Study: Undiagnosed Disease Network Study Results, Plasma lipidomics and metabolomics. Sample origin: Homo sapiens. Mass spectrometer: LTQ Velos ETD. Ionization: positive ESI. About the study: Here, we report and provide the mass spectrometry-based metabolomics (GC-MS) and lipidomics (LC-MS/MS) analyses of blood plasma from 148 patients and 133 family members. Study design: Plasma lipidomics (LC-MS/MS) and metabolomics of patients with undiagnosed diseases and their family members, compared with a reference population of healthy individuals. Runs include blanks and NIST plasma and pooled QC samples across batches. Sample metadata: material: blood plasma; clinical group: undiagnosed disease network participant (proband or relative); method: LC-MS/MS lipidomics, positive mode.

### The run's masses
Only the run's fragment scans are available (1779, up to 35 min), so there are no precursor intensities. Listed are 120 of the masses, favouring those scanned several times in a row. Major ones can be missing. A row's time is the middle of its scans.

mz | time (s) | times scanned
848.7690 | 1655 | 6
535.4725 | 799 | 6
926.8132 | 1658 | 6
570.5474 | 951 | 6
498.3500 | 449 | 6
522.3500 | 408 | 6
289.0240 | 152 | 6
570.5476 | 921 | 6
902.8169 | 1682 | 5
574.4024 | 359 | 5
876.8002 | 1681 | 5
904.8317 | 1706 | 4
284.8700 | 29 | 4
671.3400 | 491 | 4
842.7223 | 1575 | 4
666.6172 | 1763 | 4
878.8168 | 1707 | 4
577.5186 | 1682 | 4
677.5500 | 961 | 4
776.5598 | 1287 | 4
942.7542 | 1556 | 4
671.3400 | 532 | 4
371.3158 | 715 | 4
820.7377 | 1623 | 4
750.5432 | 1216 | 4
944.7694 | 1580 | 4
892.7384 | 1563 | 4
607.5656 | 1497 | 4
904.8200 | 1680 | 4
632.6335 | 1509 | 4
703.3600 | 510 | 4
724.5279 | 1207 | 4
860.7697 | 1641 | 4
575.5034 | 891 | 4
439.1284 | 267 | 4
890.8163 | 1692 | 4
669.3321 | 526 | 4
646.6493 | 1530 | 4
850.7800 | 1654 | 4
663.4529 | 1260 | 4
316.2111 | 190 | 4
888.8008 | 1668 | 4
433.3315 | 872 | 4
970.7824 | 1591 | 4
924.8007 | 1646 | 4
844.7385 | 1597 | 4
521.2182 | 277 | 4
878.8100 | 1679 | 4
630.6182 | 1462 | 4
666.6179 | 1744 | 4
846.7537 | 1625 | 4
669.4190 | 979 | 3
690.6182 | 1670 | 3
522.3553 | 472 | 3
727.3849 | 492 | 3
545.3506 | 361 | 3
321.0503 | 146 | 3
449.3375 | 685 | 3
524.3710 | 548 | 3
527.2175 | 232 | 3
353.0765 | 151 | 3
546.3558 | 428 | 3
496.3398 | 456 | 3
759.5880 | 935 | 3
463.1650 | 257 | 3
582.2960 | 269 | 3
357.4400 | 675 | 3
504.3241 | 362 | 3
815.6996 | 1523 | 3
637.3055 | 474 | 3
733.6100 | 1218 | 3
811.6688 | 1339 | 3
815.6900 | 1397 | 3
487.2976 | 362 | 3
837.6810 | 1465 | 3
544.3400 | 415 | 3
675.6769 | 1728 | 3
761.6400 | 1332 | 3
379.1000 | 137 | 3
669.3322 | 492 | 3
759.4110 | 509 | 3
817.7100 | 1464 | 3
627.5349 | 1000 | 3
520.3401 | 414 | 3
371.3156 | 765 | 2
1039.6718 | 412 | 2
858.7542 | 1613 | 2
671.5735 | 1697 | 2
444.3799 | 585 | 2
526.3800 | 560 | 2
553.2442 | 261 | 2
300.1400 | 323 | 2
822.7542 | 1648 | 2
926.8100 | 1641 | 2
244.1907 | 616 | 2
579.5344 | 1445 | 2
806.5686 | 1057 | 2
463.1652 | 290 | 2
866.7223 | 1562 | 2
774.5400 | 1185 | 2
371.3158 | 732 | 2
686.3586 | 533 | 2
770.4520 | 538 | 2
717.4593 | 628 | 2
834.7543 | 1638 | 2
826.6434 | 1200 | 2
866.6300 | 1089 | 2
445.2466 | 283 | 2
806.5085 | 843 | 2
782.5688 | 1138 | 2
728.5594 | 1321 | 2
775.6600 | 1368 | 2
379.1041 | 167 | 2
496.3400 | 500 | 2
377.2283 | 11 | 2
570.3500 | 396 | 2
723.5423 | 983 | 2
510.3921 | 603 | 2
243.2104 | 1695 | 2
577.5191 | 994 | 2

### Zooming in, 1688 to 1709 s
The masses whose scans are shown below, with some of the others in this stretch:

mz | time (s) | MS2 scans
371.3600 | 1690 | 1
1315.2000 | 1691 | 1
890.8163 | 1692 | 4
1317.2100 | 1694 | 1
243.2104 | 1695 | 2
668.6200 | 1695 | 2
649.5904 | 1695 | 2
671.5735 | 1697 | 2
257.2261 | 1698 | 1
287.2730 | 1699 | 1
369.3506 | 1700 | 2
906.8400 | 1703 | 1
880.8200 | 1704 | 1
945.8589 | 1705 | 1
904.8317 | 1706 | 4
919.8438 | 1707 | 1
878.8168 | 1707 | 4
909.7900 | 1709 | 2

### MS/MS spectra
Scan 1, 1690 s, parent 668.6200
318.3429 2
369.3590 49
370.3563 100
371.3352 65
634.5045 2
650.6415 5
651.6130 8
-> Best ion formula, uncertain: C41H82NO5+. A better scan would help confirm this.

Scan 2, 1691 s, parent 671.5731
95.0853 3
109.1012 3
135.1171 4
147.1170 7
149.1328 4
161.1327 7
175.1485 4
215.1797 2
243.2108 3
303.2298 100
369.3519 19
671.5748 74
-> [M+Na]+ of C45H76O2. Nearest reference: CE 18:2; the fit is partial. Double-bond position and branching are not determined.
Peak formulas, by exact mass: 161.1327: C12H17+; 303.2298: C18H32NaO2+; 369.3519: C27H45+; 671.5748: C45H76NaO2+ precursor

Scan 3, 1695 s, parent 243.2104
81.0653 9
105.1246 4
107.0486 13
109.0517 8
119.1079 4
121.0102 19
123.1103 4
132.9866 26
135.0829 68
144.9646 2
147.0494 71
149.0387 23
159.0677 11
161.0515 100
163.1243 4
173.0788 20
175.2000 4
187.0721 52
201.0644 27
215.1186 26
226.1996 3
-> Composition C18H27+; not identified further. A better scan would help confirm this. Some main peaks are unassigned, so the spectrum may be mixed.

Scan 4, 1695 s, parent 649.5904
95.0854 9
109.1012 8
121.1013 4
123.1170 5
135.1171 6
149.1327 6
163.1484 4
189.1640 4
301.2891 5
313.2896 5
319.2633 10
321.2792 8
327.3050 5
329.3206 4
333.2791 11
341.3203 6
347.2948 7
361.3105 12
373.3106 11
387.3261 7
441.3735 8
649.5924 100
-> Comes out with scan 2, and together they fit one molecule, C45H76O2, as [M+Na]+ there and [M+H]+ here. A weak lead: CE 18:2, C45H76O2, [M+H]+. Confidence 0.51.
Peak formulas, by exact mass: 95.0854: C7H11+; 109.1012: C8H13+; 121.1013: C9H13+; 123.1170: C9H15+; 135.1171: C10H15+; 149.1327: C11H17+; 163.1484: C12H19+; 189.1640: C14H21+; 301.2891: C22H37+; 313.2896: C23H37+; 319.2633: C21H35O2+; 321.2792: C21H37O2+; 327.3050: C24H39+; 329.3206: C24H41+; 333.2791: C22H37O2+; 341.3203: C25H41+; 347.2948: C23H39O2+; 361.3105: C24H41O2+; 373.3106: C25H41O2+; 387.3261: C26H43O2+; 441.3735: C30H49O2+; 649.5924: C45H77O2+ precursor

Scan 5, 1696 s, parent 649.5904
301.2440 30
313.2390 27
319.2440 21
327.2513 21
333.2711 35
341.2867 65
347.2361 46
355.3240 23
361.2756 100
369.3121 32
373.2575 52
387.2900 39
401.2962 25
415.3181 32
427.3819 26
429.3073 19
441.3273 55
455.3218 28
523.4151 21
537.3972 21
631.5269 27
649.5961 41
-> Appears at about the same time as scan 2, and the two masses fit one molecule, C45H76O2, as [M+Na]+ there and [M+H]+ here. That would make the ion C45H77O2+.

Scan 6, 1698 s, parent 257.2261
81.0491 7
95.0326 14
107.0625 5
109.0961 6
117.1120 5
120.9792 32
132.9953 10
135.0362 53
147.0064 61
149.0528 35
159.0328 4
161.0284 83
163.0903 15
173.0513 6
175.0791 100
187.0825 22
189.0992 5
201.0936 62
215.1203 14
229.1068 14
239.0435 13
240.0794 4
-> Composition C19H29+; not identified further. A better scan would help confirm this. Some main peaks are unassigned, so the spectrum may be mixed.

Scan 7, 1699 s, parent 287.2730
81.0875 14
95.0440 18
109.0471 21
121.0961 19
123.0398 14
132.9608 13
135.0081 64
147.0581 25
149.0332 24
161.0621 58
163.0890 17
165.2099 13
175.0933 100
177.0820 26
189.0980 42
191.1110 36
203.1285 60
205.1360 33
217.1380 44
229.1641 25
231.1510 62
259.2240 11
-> Composition C21H35+; not identified further. A better scan would help confirm this. Some main peaks are unassigned, so the spectrum may be mixed.

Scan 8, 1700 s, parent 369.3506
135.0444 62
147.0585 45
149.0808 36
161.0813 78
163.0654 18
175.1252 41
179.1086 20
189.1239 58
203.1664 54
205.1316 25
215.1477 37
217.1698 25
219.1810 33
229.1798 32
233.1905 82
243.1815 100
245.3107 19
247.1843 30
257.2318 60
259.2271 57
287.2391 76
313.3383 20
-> Best ion formula, uncertain: C27H45+. A better scan would help confirm this. Some main peaks are unassigned, so the spectrum may be mixed.

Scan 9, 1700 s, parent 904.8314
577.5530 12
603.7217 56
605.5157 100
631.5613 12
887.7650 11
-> C57H110NO6+; most likely C57H106O6 as [M+NH4]+. No structure assigned. A better scan would help confirm this. Confidence 0.75.
Peak formulas, by exact mass: 605.5157: C38H69O5+

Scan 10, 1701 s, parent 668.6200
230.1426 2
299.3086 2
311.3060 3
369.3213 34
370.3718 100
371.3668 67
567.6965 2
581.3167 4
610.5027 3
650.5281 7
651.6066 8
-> Best ion formula, uncertain: C41H82NO5+. A better scan would help confirm this. Some main peaks are unassigned, so the spectrum may be mixed.

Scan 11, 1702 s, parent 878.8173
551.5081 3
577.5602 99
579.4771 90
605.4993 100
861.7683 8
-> Best ion formula, uncertain: C55H108NO6+. A better scan would help confirm this. Some main peaks are unassigned, so the spectrum may be mixed.

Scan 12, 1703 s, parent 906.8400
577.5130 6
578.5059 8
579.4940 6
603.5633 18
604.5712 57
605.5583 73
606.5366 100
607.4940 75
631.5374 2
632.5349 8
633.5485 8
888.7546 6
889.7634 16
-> Composition C57H110NO6+; not identified further. The selected precursor is its M+2 isotope peak.

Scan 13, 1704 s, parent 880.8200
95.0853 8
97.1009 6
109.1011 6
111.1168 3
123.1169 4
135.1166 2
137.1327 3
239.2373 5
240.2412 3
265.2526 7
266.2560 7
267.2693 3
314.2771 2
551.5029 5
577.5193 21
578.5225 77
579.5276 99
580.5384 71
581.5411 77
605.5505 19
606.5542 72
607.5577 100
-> Best ion formula, uncertain: C55H108NO6+. The selected precursor is its M+2 isotope peak.

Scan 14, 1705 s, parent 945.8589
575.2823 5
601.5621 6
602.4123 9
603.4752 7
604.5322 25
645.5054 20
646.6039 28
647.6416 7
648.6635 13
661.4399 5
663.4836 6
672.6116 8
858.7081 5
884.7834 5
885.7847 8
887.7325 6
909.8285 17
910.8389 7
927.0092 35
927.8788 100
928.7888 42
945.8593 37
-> Best ion formula, uncertain: C59H113N2O6+. Another ion of the same compound would help confirm this. Some main peaks are unassigned, so the spectrum may be mixed.

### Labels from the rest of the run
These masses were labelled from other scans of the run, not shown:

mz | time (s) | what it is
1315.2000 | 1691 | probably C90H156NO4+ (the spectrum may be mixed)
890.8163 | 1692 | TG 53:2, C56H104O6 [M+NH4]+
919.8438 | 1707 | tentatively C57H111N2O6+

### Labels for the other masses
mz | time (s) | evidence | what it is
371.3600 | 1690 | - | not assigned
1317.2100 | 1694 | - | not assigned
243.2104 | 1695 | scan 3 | probably C18H27+ (the spectrum may be mixed)
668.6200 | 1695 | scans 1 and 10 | tentatively C41H82NO5+
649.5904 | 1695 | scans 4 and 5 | tentatively CE 18:2, C45H76O2 [M+H]+
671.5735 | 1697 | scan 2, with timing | probably [M+Na]+ of the molecule that gives 649.5904 (tentatively CE 18:2)
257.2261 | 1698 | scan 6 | probably C19H29+ (the spectrum may be mixed)
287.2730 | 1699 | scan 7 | probably C21H35+ (the spectrum may be mixed)
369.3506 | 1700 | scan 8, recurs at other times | tentatively C27H45+ (the spectrum may be mixed) (perhaps background, or a peak's tail)
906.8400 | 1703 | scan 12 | perhaps an isotope peak of C57H110NO6+
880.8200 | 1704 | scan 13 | perhaps an isotope peak of C55H108NO6+
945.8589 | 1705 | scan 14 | tentatively C59H113N2O6+ (the spectrum may be mixed)
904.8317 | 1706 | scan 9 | probably C57H106O6 [M+NH4]+
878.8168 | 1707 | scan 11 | tentatively C55H108NO6+ (the spectrum may be mixed)
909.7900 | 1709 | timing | probably [M+Na]+ of the molecule that gives 904.8317 (C57H106O6)

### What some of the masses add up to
- At 1695 s, 2 masses probably come from one molecule, tentatively CE 18:2 (C45H76O2): 649.5904 [M+H]+ and 671.5735 [M+Na]+.
- At 1706 s, 2 masses probably come from one molecule, C57H106O6: 904.8317 [M+NH4]+ and 909.7900 [M+Na]+.